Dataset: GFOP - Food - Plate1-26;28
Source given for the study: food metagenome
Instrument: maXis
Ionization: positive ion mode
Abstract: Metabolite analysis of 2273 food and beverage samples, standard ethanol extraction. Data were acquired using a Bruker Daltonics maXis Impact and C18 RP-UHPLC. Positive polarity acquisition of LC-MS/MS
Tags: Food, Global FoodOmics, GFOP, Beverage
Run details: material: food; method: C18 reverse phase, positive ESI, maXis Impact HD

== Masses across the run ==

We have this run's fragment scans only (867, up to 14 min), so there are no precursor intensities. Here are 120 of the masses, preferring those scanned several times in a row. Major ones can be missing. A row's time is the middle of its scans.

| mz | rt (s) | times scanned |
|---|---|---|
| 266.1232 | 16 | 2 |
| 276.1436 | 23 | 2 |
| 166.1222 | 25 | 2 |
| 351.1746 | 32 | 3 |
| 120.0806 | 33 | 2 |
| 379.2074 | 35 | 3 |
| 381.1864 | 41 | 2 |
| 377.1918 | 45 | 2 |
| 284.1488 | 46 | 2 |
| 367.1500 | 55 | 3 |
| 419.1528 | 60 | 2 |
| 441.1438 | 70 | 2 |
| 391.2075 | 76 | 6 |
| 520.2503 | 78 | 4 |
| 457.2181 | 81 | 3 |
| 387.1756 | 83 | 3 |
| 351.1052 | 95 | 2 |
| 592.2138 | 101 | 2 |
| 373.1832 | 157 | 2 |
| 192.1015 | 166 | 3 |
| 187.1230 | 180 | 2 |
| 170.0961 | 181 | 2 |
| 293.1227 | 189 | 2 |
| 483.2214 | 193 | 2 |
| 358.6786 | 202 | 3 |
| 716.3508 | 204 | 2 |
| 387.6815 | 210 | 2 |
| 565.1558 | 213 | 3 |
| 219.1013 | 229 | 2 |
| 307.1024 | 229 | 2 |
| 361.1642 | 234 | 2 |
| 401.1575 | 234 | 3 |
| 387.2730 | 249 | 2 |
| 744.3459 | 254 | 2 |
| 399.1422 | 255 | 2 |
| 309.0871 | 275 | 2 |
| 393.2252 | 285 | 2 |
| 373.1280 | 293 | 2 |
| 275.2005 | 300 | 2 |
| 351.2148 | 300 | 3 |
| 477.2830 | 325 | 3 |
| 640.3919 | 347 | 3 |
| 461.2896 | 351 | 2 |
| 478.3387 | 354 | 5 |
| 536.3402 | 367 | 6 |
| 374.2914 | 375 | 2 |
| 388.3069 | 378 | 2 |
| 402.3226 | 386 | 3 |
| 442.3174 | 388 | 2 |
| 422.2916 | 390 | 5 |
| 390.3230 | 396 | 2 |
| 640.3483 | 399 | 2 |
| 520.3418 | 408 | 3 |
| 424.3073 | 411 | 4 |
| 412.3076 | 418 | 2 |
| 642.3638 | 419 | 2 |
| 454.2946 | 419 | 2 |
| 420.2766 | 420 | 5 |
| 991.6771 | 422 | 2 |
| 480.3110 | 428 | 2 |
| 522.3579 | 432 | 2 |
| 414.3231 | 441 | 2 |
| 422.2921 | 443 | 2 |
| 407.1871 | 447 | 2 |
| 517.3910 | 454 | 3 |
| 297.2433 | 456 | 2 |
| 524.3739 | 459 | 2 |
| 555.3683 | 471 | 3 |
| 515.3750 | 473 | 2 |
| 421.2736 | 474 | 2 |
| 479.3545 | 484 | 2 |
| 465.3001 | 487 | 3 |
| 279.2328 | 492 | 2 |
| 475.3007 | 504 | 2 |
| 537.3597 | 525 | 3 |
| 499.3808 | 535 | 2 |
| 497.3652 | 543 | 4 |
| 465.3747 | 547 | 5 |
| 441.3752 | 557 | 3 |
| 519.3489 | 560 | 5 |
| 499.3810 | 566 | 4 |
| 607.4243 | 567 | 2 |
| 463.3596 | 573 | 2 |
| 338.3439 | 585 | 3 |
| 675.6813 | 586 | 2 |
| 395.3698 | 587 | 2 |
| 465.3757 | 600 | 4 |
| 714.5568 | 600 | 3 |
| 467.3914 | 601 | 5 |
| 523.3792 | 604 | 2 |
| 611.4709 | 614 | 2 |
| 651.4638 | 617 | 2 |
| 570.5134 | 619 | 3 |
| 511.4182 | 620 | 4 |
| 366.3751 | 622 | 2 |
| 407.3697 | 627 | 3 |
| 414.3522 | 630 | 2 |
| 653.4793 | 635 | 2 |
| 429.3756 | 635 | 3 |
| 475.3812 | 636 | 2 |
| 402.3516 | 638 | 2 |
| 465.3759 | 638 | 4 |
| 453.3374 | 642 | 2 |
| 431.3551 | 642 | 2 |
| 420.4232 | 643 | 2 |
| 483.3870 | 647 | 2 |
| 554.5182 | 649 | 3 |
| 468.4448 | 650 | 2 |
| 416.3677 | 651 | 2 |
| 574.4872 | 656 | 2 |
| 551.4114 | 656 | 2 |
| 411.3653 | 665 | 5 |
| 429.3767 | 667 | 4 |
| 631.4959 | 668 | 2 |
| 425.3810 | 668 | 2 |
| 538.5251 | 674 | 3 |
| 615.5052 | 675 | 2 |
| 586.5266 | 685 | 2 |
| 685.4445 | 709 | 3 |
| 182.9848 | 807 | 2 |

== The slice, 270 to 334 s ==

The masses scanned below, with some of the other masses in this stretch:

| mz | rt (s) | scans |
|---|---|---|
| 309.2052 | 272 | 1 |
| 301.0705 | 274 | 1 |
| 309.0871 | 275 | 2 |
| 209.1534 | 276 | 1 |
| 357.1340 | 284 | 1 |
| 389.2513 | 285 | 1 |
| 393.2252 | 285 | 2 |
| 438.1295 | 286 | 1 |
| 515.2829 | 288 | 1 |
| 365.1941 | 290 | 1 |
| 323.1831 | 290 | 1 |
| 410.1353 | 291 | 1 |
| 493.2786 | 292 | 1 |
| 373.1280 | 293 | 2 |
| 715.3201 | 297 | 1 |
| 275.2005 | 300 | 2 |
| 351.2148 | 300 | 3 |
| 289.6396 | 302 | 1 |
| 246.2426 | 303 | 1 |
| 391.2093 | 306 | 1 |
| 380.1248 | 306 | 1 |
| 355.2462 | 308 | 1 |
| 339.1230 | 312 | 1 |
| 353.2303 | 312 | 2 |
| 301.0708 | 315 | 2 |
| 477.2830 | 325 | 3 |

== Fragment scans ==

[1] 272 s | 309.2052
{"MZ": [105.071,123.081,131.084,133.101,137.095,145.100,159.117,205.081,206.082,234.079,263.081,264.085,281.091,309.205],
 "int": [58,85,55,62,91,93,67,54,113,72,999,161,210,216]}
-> Best ion formula, uncertain: C18H29O4+. The call may need more than this one scan. Some main peaks are unassigned, so the spectrum may be mixed.

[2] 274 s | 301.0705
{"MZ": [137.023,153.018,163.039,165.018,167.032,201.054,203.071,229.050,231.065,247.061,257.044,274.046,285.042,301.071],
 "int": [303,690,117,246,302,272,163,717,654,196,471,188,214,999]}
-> Assigned product ions: 257.044 C14H9O5+, 231.065 C13H11O4+, 229.050 C13H9O4+, 153.018 C7H5O4+. Ion formula C16H13O6+; adduct and structure open.

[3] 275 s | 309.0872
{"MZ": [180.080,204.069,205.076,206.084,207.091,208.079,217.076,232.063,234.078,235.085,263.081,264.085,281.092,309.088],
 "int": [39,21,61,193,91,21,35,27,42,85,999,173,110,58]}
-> Mass differences fit CO to 281.092, CH2O2 to 263.081. Peaks explained: 281.092 C16H13N2O3+, 263.081 C16H11N2O2+. Likely Flazin, O=C(O)c1cc2c([nH]c3ccccc32)c(-c2ccc(CO)o2)n1 (C17H12N2O4, [M+H]+). Likely class: Harmala alkaloids.
Possible structures for C17H12N2O4 [M+H]+ (probability): Flazin, O=C(O)c1cc2c([nH]c3ccccc32)c(-c2ccc(CO)o2)n1: 81%; not listed: 19%

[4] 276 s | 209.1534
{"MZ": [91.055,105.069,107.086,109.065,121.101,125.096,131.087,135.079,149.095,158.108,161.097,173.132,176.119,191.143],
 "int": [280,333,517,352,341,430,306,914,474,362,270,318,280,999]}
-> Assigned product ions: 191.143 C13H19O+, 135.079 C9H11O+, 107.086 C8H11+. Ion formula C13H21O2+; adduct and structure open.

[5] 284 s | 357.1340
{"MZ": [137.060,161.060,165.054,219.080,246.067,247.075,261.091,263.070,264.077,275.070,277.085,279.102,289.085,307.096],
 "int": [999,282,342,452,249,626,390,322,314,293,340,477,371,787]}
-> Ion C20H21O6+, likely [M+H]+ of C20H20O6; structure open.
Possible structures for C20H20O6 [M+H]+ (probability): Balanophonin, COc1cc(C2Oc3c(OC)cc(C=CC=O)cc3C2CO)ccc1O: 43%; COc1cc2c(cc1O)-c1c(OC)cc(C=CC=O)cc1C(CO)C2O: 4%; not listed: 53%

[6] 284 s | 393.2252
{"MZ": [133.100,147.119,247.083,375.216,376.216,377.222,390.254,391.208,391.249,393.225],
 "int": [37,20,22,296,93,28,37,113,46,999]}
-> Ion C20H34NaO6+, likely [M+Na]+ of C20H34O6; structure open.
Possible structures for C20H34O6 [M+Na]+ (probability): 6-keto-PGF1a, CCCCCC(O)C=CC1C(O)CC(O)C1CC(=O)CCCCC(=O)O: 47%; not listed: 53%

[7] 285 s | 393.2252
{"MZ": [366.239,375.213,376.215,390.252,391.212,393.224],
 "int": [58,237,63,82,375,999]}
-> Mass differences fit H2O to 375.213. Best ion formula, uncertain: C20H34NaO6+.

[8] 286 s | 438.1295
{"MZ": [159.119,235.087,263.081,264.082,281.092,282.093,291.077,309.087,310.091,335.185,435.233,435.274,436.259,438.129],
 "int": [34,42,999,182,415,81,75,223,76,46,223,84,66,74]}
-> Assigned ions: 309.087 C17H13N2O4+, 291.077 C17H11N2O3+, 281.092 C16H13N2O3+, 263.081 C16H11N2O2+. Ion C22H20N3O7+, likely [M+H]+ of C22H19N3O7; structure open. Likely class: Carboxylic acids and derivatives.
Possible structures for C22H19N3O7 [M+H]+ (probability): O=C(O)CCC(NC(=O)c1cc2c([nH]c3ccccc32)c(-c2ccc(CO)o2)n1)C(=O)O (in silico): 21%; not listed: 79%

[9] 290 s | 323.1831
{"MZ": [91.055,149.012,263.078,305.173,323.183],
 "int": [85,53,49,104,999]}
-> Mass differences fit H2O to 305.173. Assigned ions: 305.173 C16H26NaO4+, 91.055 C7H7+. Best ion formula, uncertain: C16H28NaO5+.

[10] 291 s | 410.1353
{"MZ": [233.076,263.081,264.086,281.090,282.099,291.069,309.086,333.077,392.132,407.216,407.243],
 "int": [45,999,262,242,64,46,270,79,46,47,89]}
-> Peaks explained: 333.077 C20H13O5+, 309.086 C17H13N2O4+, 282.099 C13H16NO6+, 263.081 C16H11N2O2+. Ion C21H20N3O6+, likely [M+H]+ of C21H19N3O6; structure open.
Possible structures for C21H19N3O6 [M+H]+ (probability): CC(O)C(NC(=O)c1cc2c([nH]c3ccccc32)c(-c2ccc(CO)o2)n1)C(=O)O (in silico): 16%; not listed: 84%

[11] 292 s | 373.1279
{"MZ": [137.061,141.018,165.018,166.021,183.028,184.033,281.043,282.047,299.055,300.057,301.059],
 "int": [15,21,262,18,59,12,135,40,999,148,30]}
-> Fragments: 299.055 C16H11O6+, 183.028 C8H7O5+, 165.018 C8H5O4+. Ion C20H21O7+, likely [M+H]+ of C20H20O7; structure open.

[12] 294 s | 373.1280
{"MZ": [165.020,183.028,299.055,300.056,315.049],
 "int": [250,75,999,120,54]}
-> Fragment formulas: 315.049 C16H11O7+, 299.055 C16H11O6+, 183.028 C8H7O5+, 165.020 C8H5O4+. Best ion formula, uncertain: C20H21O7+.
Possible structures for C20H20O7 [M+H]+ (probability): Noricaritin, CC(C)(O)CCc1c(O)cc(O)c2c(=O)c(O)c(-c3ccc(O)cc3)oc12: 10%; CC(C)(O)CCc1c(O)cc(O)c2c(=O)c(-c3ccc(O)cc3O)coc12: 4%; not listed: 86%

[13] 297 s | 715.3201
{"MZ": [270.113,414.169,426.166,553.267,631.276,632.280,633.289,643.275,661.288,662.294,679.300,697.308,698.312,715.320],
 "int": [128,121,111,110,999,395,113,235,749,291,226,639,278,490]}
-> Mass differences fit H2O to 697.308, 2 H2O to 679.300, 3 H2O to 661.288, C6H10O5 to 553.267. Candidate ion formulas, none certain: C38H46F3N2O8+, score 0.89. Top candidate: [M+H]+ of C38H45F3N2O8. Under C38H46F3N2O8+: fragments: 697.308 C38H44F3N2O7+, 679.300 C38H42F3N2O6+, 661.288 C38H40F3N2O5+, 643.275 C38H38F3N2O4+.

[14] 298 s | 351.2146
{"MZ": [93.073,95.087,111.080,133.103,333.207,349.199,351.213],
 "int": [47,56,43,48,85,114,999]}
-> Best ion formula, uncertain: C20H31O5+. A better scan would help confirm this.

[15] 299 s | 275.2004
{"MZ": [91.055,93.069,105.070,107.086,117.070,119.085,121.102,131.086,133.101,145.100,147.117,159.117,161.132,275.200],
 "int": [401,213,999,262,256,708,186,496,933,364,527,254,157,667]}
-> Peaks explained: 133.101 C10H13+, 119.085 C9H11+, 105.070 C8H9+. Ion formula C18H27O2+; adduct and structure open. Likely class: Fatty Acyls.

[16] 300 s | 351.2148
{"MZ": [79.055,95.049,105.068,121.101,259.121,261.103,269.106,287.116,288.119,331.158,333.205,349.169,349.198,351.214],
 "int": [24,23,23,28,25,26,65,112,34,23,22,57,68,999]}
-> Mass differences fit H2O to 333.205. Best ion formula, uncertain: C20H31O5+. A better scan would help confirm this.

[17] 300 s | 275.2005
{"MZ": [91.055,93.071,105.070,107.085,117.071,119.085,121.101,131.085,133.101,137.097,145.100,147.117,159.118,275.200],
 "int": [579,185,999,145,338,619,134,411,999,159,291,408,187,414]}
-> Assigned product ions: 133.101 C10H13+, 105.070 C8H9+. Ion formula C18H27O2+; adduct and structure open. Likely class: Fatty Acyls.

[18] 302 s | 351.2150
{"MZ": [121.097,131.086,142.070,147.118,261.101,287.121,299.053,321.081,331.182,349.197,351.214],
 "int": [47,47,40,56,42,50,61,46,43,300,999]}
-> Best ion formula, uncertain: C20H31O5+. A better scan would help confirm this.

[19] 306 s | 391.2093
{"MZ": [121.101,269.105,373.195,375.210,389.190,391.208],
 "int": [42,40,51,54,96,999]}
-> Assigned product ions: 373.195 C20H30NaO5+, 269.105 C13H17O6+, 121.101 C9H13+. Best ion formula, uncertain: C20H32NaO6+.

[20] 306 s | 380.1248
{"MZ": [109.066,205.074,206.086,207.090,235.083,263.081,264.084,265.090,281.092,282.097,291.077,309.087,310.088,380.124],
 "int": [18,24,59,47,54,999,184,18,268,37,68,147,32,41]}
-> Assigned ions: 309.087 C17H13N2O4+, 291.077 C17H11N2O3+, 281.092 C16H13N2O3+, 263.081 C16H11N2O2+, 207.090 C14H11N2+. Ion C20H18N3O5+, likely [M+H]+ of C20H17N3O5; structure open.
Possible structures for C20H17N3O5 [M+H]+ (probability): CC(NC(=O)c1cc2c([nH]c3ccccc32)c(-c2ccc(CO)o2)n1)C(=O)O (in silico): 20%; not listed: 80%

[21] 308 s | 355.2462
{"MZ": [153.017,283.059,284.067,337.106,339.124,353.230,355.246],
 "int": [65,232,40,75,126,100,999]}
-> Ion formula C18H36NaO5+; adduct and structure open. Another ion of the same compound would help confirm this.

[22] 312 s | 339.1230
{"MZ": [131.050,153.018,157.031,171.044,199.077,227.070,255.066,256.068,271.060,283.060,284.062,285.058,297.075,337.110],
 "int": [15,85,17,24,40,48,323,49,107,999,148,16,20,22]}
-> Peaks explained: 283.060 C16H11O5+, 271.060 C15H11O5+, 255.066 C15H11O4+, 227.070 C14H11O3+, 199.077 C13H11O2+, 153.018 C7H5O4+. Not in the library, but it fragments like Isolicoflavonol (CC(C)=CCc1cc(-c2oc3cc(O)cc(O)c3c(=O)c2O)ccc1O) offset by -15.9949 = -O. Likely C20H18O5, observed as [M+H]+. The formula is firmer than the structure.

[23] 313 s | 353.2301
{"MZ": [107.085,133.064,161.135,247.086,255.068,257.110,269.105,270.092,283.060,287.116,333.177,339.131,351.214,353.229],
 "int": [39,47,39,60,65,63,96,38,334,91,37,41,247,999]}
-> Best ion formula, uncertain: C18H34NaO5+. A better scan would help confirm this.

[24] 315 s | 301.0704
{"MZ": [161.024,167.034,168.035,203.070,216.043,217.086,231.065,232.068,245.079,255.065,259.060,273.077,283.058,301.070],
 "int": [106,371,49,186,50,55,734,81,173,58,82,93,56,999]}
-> Fragment formulas: 231.065 C13H11O4+, 167.034 C8H7O4+. Ion formula C16H13O6+; adduct and structure open.

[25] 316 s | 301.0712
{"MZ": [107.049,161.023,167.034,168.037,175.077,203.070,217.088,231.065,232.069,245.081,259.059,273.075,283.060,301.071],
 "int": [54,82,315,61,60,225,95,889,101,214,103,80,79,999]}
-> Peaks explained: 259.059 C14H11O5+, 245.081 C14H13O4+, 231.065 C13H11O4+, 217.088 C13H13O3+, 203.070 C12H11O3+, 167.034 C8H7O4+. Ion formula C16H13O6+; adduct and structure open.

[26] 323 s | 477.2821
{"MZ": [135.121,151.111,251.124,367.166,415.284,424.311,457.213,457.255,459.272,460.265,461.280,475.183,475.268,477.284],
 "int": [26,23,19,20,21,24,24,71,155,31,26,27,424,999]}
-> Mass differences fit H2O to 459.272. Assigned product ions: 459.272 C25H40NaO6+, 415.284 C24H40NaO4+, 251.124 C12H20NaO4+, 151.111 C10H15O+. Best ion formula, uncertain: C25H42NaO7+.

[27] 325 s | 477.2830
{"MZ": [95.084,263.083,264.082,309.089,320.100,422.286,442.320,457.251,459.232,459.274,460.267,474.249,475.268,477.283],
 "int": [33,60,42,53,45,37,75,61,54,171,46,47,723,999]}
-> Mass differences fit H2O to 459.274. Best ion formula, uncertain: C25H42NaO7+. A better scan would help confirm this.

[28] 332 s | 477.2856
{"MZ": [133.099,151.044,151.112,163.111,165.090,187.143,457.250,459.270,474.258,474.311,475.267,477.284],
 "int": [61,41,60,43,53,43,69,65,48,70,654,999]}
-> Best ion formula, uncertain: C25H42NaO7+. A better scan would help confirm this.

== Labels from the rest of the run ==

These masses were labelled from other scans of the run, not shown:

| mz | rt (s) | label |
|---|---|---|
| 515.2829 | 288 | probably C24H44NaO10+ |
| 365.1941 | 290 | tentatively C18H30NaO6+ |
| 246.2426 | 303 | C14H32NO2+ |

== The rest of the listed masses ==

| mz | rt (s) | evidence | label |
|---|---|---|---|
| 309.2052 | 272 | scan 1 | tentatively C18H29O4+ (the spectrum may be mixed) |
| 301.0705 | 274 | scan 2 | C16H13O6+ |
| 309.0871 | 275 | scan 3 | likely Flazin, C17H12N2O4 [M+H]+ |
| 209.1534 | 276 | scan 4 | C13H21O2+ |
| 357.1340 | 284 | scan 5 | probably C20H20O6 [M+H]+ |
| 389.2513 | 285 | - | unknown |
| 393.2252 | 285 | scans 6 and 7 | probably C20H34O6 [M+Na]+ |
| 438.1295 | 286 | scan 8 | probably C22H19N3O7 [M+H]+ |
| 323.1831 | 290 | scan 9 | tentatively C16H28NaO5+ |
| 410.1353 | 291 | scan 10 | probably C21H19N3O6 [M+H]+ |
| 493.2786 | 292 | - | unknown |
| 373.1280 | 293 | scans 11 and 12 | probably C20H20O7 [M+H]+ |
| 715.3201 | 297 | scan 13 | unknown |
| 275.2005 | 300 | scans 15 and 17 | C18H27O2+ |
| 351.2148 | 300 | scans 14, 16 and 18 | tentatively C20H31O5+ |
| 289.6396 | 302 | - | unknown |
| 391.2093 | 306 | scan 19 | tentatively C20H32NaO6+ |
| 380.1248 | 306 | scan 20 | probably C20H17N3O5 [M+H]+ |
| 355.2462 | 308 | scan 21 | probably C18H36NaO5+ |
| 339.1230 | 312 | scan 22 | probably C20H18O5 [M+H]+ |
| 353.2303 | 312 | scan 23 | tentatively C18H34NaO5+ |
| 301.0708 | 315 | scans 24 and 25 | C16H13O6+ |
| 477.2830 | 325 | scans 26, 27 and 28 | tentatively C25H42NaO7+ |